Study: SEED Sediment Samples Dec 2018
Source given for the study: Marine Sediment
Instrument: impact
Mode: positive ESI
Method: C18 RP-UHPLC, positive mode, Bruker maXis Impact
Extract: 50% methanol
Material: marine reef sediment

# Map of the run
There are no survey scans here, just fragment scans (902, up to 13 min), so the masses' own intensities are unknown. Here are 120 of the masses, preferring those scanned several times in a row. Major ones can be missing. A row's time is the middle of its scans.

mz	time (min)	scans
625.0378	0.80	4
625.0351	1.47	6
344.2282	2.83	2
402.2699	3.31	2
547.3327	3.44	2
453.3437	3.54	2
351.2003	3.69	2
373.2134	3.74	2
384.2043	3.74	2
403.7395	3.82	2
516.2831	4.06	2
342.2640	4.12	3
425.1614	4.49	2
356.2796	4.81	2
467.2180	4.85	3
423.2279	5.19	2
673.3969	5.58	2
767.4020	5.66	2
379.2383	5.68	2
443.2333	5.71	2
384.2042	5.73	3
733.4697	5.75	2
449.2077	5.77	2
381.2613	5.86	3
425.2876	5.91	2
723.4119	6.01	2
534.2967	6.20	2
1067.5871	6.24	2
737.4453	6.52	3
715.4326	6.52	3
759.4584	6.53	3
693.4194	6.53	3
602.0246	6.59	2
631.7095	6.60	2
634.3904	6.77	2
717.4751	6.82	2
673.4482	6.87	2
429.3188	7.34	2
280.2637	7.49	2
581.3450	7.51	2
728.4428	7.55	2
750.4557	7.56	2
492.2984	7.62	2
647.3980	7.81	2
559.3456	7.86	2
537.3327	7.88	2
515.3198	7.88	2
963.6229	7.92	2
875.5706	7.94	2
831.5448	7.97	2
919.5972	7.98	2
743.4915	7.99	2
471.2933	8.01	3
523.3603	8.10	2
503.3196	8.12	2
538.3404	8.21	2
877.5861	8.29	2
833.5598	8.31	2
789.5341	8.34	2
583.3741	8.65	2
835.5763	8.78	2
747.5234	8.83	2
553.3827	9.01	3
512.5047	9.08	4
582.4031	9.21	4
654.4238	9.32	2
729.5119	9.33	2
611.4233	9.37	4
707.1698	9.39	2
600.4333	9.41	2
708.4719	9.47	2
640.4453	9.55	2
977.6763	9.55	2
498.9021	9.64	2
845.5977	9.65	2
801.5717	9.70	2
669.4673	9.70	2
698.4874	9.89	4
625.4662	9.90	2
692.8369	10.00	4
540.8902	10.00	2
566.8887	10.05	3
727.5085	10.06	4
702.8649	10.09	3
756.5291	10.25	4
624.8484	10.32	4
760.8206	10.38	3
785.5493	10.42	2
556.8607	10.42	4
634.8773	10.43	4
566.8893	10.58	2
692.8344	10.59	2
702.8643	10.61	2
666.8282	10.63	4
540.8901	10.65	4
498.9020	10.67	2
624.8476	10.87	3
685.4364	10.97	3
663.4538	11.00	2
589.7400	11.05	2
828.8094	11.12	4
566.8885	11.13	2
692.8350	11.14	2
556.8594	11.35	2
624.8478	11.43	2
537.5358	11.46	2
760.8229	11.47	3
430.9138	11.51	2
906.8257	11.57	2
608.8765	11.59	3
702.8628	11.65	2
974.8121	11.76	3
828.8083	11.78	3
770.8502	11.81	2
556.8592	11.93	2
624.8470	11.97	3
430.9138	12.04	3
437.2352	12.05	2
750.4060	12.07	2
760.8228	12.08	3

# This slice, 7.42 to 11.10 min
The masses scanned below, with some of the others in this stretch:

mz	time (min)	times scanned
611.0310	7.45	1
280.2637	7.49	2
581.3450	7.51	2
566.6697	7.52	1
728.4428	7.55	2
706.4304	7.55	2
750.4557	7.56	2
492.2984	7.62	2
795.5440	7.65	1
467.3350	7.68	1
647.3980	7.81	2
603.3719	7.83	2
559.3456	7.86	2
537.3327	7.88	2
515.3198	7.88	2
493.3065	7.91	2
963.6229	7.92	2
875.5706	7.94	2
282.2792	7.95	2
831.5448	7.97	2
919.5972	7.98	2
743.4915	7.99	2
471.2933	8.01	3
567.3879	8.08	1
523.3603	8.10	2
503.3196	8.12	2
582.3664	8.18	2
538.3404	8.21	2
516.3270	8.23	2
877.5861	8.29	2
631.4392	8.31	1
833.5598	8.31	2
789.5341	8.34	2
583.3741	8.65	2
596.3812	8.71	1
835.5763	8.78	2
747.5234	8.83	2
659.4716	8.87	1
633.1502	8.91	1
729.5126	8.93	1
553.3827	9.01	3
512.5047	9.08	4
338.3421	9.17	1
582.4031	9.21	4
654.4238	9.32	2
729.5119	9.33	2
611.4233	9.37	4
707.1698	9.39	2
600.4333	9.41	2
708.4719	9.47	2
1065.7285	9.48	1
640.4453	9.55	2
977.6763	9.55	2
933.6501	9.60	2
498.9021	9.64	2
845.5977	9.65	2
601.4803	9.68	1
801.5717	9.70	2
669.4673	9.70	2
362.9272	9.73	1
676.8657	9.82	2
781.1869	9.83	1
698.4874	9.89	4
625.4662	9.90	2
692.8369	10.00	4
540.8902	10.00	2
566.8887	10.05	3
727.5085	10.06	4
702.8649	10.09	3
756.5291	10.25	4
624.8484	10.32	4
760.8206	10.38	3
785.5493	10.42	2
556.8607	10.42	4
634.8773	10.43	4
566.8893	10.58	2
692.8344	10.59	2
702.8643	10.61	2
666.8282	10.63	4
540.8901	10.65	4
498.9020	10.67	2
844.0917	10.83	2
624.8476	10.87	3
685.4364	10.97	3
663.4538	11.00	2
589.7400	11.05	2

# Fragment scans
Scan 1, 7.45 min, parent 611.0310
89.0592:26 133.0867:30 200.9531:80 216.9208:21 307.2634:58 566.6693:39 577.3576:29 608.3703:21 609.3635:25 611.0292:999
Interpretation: Likely inorganic or metal-containing ion. A better scan would help confirm this.

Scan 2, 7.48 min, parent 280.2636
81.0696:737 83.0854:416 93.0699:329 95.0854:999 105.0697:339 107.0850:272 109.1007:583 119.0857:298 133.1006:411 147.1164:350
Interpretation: Likely the lipid FA 18:2 amide (C18H33NO, [M+H]+).
Peaks: 81.0696 C6H9+; 83.0854 C6H11+; 93.0699 C7H9+; 95.0854 C7H11+; 105.0697 C8H9+; 107.0850 C8H11+; 109.1007 C8H13+; 119.0857 C9H11+; 133.1006 C10H13+; 147.1164 C11H15+

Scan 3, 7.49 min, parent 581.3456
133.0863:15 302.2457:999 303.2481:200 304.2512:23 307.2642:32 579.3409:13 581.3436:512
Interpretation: Ion formula probably C33H50NaO7+. A better scan would help confirm this.

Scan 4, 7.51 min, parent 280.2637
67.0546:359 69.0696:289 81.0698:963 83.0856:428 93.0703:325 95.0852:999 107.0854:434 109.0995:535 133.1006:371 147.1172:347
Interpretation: Tentatively the lipid FA 18:2 amide (C18H33NO, [M+H]+).
Peaks: 67.0546 C5H7+; 69.0696 C5H9+; 81.0698 C6H9+; 83.0856 C6H11+; 93.0703 C7H9+; 95.0852 C7H11+; 107.0854 C8H11+; 133.1006 C10H13+; 147.1172 C11H15+

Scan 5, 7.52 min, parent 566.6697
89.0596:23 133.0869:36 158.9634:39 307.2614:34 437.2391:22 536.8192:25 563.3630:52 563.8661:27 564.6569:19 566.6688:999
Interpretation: Likely inorganic or metal-containing ion. A better scan would help confirm this.

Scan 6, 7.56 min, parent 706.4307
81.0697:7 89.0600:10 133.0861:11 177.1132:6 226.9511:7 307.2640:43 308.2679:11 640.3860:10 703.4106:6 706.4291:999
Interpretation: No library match. Formula: undetermined. By mass alone: 133.0861 C6H13O3+, 89.0600 C4H9O2+, 81.0697 C6H9+.

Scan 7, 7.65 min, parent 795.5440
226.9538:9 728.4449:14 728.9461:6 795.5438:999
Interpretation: Ion formula probably C39H80NaO14+. This ion alone may not settle the call.

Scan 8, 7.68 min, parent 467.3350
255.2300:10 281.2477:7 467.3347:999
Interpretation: Likely siloxane background ion. A better scan would help confirm this.

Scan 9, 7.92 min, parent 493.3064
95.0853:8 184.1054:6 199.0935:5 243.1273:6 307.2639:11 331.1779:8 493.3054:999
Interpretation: Ion formula probably C30H41N2O4+. A better scan would help confirm this.
Peaks: 95.0853 C7H11+; 307.2639 C20H35O2+; 331.1779 C19H25NO4+•; 493.3054 precursor

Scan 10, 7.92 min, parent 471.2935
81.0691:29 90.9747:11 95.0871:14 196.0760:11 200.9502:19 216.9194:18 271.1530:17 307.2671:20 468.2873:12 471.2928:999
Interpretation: Ion formula probably C25H43O8+. A better scan would help confirm this.

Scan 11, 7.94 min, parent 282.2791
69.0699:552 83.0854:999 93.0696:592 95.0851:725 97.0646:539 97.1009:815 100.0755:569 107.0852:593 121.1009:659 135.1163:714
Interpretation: Tentatively the lipid FA 18:1 amide (C18H35NO, [M+H]+).
Peaks: 69.0699 C5H9+; 83.0854 C6H11+; 93.0696 C7H9+; 95.0851 C7H11+; 97.0646 C6H9O+; 97.1009 C7H13+; 100.0755 C5H10NO+; 107.0852 C8H11+; 121.1009 C9H13+; 135.1163 C10H15+

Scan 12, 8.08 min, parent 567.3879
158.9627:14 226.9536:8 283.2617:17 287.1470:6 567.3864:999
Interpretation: Ion C30H56NaO8+, likely [M+Na]+ of C30H56O8; structure open.
Peaks: 283.2617 C18H35O2+; 287.1470 C12H24NaO6+; 567.3864 precursor
Chance of each structure for C30H56O8 [M+Na]+: CCCCCC=CCC=CCCCCCCCC(=O)OCCOCCOCCOCCOCCOCCO: 0.47; C=C(C)C(=O)OCCOCCOCCOCCOCCOC(=O)CCCCCCCCCCCCCCC: 0.07; none of these: 0.46

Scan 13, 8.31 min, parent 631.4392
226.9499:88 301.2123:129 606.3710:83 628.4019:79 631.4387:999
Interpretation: Ion formula probably C32H64NaO10+. This ion alone may not settle the call.

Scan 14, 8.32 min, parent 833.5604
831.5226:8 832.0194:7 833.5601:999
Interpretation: Ion formula probably C42H82NaO14+. This ion alone may not settle the call.

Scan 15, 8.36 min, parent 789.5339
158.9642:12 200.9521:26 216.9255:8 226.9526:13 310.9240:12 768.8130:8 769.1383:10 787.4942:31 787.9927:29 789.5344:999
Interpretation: Ion formula probably C40H78NaO13+. This ion alone may not settle the call.

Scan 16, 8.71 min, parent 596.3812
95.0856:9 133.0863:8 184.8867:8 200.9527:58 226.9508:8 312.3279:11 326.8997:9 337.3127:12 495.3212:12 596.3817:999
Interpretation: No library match. Formula: undetermined. By mass alone: 133.0863 C6H13O3+, 95.0856 C7H11+.

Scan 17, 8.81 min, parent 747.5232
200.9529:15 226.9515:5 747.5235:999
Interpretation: Ion formula probably C38H76NaO12+. A better scan would help confirm this.

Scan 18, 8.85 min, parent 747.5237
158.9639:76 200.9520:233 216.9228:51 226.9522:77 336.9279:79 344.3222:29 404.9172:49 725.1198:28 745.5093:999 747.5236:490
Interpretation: Ion formula probably C38H76NaO12+. A better scan would help confirm this.

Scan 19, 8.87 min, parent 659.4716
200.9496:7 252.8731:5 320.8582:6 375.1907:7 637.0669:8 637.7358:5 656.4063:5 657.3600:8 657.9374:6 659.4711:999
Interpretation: Ion formula probably C34H68NaO10+. This ion alone may not settle the call.

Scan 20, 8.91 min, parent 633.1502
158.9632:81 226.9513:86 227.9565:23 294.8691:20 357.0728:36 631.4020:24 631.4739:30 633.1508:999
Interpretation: Ion formula probably C33H31Cl2N4O3S+. A better scan would help confirm this.
Chance of each structure for C33H30Cl2N4O3S [M+H]+: Cc1cc(C)c(C2C(C#N)=C(N)N(c3ccc(Cl)c([N+](=O)[O-])c3)C3=C2C(=O)CC(C)(C)C3)cc1CSc1ccc(Cl)cc1: 0.08; Cc1cc(CSc2ccc(Cl)cc2)c(C)c(C2C(C#N)=C(N)N(c3cc([N+](=O)[O-])ccc3Cl)C3=C2C(=O)CC(C)(C)C3)c1: 0.04; Cc1cc(C)c(C2C(C#N)=C(N)N(c3cc([N+](=O)[O-])ccc3Cl)C3=C2C(=O)CC(C)(C)C3)cc1CSc1ccc(Cl)cc1: 0.04; Cc1cc(C)c(C2C(C#N)=C(N)N(c3ccc(Cl)cc3[N+](=O)[O-])C3=C2C(=O)CC(C)(C)C3)cc1CSc1ccc(Cl)cc1: 0.03; Cc1cc(CSc2ccc(Cl)cc2)c(C)c(C2C(C#N)=C(N)N(c3ccc(Cl)c([N+](=O)[O-])c3)C3=C2C(=O)CC(C)(C)C3)c1: 0.03; none of these: 0.78

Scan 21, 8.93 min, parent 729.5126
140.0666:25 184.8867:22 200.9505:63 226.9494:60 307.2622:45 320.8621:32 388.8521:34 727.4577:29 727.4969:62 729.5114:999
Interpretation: Ion formula probably C38H74NaO11+. This ion alone may not settle the call.

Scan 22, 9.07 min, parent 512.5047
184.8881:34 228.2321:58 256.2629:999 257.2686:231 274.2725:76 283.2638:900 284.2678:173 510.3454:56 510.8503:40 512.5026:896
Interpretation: Ion formula C32H66NO3+; adduct and structure open. A better scan would help confirm this.
Peaks: 228.2321 C14H30NO+; 256.2629 C16H34NO+; 283.2638 C18H35O2+; 512.5026 precursor

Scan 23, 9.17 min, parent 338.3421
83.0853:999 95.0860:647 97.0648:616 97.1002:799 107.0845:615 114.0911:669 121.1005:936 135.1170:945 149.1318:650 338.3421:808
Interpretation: Ion C22H44NO+, likely [M+H]+ of C22H43NO; structure open. Likely class: Fatty Acyls.
Peaks: 83.0853 C6H11+; 95.0860 C7H11+; 97.0648 C6H9O+; 97.1002 C7H13+; 107.0845 C8H11+; 114.0911 C6H12NO+; 121.1005 C9H13+; 135.1170 C10H15+; 149.1318 C11H17+; 338.3421 precursor

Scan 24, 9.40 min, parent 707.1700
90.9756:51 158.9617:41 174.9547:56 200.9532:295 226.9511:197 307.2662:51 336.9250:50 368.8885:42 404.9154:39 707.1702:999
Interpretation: Likely siloxane background ion. A better scan would help confirm this.

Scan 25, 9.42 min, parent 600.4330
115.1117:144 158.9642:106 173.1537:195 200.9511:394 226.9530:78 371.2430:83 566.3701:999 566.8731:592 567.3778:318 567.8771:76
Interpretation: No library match. Formula: undetermined. By mass alone: 173.1537 C10H21O2+, 115.1117 C7H15O+.

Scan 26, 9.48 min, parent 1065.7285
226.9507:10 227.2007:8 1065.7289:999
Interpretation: Ion formula probably C56H105O18+. This ion alone may not settle the call.

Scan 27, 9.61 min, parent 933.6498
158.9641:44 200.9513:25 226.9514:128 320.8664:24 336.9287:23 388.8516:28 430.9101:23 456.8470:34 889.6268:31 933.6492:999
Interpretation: Ion formula probably C48H94NaO15+. This ion alone may not settle the call.

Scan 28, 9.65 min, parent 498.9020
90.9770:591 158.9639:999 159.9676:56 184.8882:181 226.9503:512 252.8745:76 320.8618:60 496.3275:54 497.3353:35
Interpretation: Likely salt cluster ion.

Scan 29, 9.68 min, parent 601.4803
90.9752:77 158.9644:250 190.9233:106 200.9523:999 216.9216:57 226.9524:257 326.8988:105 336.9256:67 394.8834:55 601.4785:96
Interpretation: Ion formula probably C36H66NaO5+. A better scan would help confirm this. Some main peaks are unassigned, so the spectrum may be mixed.

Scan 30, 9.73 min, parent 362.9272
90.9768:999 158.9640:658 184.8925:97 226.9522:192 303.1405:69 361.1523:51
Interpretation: Likely salt cluster ion.

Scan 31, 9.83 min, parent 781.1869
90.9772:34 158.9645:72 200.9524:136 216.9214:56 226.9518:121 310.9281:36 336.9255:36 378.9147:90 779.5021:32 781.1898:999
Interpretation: Likely siloxane background ion. A better scan would help confirm this.

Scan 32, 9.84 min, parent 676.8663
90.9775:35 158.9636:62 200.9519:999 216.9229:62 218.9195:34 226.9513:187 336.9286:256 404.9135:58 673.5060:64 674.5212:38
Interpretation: Likely inorganic or metal-containing ion.

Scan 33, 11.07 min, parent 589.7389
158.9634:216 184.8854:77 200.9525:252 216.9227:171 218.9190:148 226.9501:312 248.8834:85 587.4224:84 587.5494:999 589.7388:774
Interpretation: Likely inorganic or metal-containing ion.

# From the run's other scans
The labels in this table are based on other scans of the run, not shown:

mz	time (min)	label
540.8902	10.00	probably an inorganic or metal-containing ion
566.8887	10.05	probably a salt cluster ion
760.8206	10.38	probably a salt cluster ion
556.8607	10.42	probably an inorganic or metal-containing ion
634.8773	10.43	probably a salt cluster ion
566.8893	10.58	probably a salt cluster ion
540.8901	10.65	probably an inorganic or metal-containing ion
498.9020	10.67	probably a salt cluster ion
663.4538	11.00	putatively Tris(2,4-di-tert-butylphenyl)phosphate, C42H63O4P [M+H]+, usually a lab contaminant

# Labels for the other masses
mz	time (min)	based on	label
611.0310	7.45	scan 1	probably an inorganic or metal-containing ion
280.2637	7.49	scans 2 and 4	likely FA 18:2 amide, C18H33NO [M+H]+
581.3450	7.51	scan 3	tentatively C33H50NaO7+
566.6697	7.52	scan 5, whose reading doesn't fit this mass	unknown
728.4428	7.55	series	likely an ethoxylated polymer, one of a series 44.026 Da apart in neutral mass
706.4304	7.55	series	likely an ethoxylated polymer, one of a series 44.026 Da apart in neutral mass
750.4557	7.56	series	likely an ethoxylated polymer, one of a series 44.026 Da apart in neutral mass
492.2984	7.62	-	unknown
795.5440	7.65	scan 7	tentatively C39H80NaO14+
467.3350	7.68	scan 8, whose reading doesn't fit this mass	unknown
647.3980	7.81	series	likely an ethoxylated polymer, one of a series 44.026 Da apart in neutral mass
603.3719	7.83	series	likely an ethoxylated polymer, one of a series 44.026 Da apart in neutral mass
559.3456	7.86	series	likely an ethoxylated polymer, one of a series 44.026 Da apart in neutral mass
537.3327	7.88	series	likely an ethoxylated polymer, one of a series 44.026 Da apart in neutral mass
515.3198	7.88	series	likely an ethoxylated polymer, one of a series 44.026 Da apart in neutral mass
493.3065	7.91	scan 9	tentatively C30H41N2O4+
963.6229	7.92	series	likely an ethoxylated polymer, one of a series 44.026 Da apart in neutral mass
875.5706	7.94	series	likely an ethoxylated polymer, one of a series 44.026 Da apart in neutral mass
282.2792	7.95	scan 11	tentatively FA 18:1 amide, C18H35NO [M+H]+, usually a lab contaminant
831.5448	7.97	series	likely an ethoxylated polymer, one of a series 44.026 Da apart in neutral mass
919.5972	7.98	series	likely an ethoxylated polymer, one of a series 44.026 Da apart in neutral mass
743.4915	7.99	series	likely an ethoxylated polymer, one of a series 44.026 Da apart in neutral mass
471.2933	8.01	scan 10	tentatively C25H43O8+, in a PEG-type series, so probably a contaminant
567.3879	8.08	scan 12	probably C30H56O8 [M+Na]+
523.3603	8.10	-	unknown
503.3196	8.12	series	likely an ethoxylated polymer, one of a series 44.026 Da apart in neutral mass
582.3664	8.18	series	likely an ethoxylated polymer, one of a series 44.026 Da apart in neutral mass
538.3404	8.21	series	likely an ethoxylated polymer, one of a series 44.026 Da apart in neutral mass
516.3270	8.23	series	likely an ethoxylated polymer, one of a series 44.026 Da apart in neutral mass
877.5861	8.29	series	likely an ethoxylated polymer, one of a series 44.026 Da apart in neutral mass
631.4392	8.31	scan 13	tentatively C32H64NaO10+
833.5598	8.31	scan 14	tentatively C42H82NaO14+, in a PEG-type series, so probably a contaminant
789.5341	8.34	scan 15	tentatively C40H78NaO13+, in a PEG-type series, so probably a contaminant
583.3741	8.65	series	likely an ethoxylated polymer, one of a series 44.026 Da apart in neutral mass
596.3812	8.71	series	likely an ethoxylated polymer, one of a series 44.026 Da apart in neutral mass
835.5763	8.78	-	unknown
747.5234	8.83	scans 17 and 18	tentatively C38H76NaO12+
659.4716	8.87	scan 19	tentatively C34H68NaO10+
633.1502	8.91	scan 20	tentatively C33H31Cl2N4O3S+
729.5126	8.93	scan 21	tentatively C38H74NaO11+, in a PEG-type series, so probably a contaminant
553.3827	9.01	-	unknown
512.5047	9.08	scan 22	probably C32H66NO3+
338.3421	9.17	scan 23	probably C22H43NO [M+H]+
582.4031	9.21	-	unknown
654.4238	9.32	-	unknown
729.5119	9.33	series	likely an ethoxylated polymer, one of a series 44.026 Da apart in neutral mass
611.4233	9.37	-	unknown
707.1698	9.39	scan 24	probably a siloxane background ion
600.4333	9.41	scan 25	unknown
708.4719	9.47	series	likely an ethoxylated polymer, one of a series 44.026 Da apart in neutral mass
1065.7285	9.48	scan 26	tentatively C56H105O18+, in a PEG-type series, so probably a contaminant
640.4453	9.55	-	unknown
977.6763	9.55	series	likely an ethoxylated polymer, one of a series 44.026 Da apart in neutral mass
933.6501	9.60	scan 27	tentatively C48H94NaO15+, in a PEG-type series, so probably a contaminant
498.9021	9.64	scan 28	probably a salt cluster ion
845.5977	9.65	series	likely an ethoxylated polymer, one of a series 44.026 Da apart in neutral mass
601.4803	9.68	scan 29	tentatively C36H66NaO5+ (the spectrum may be mixed)
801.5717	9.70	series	likely an ethoxylated polymer, one of a series 44.026 Da apart in neutral mass
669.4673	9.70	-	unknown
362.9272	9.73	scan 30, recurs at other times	probably a salt cluster ion (perhaps background, or a peak's tail)
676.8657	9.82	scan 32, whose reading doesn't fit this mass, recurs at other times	unknown (perhaps background, or a peak's tail)
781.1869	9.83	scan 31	probably a siloxane background ion
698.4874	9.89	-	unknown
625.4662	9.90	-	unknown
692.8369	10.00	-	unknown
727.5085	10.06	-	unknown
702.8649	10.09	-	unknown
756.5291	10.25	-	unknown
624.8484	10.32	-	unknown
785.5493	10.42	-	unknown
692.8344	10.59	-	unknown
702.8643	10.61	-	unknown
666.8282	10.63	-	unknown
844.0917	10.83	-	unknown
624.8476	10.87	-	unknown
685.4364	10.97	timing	probably [M+Na]+ of the molecule that gives 663.4538 (putatively Tris(2,4-di-tert-butylphenyl)phosphate), usually a lab contaminant
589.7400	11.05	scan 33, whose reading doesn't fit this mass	unknown

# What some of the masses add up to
- At 11.00 min, 2 masses probably come from one molecule, putatively Tris(2,4-di-tert-butylphenyl)phosphate (C42H63O4P), usually a lab contaminant: 663.4538 [M+H]+ and 685.4364 [M+Na]+.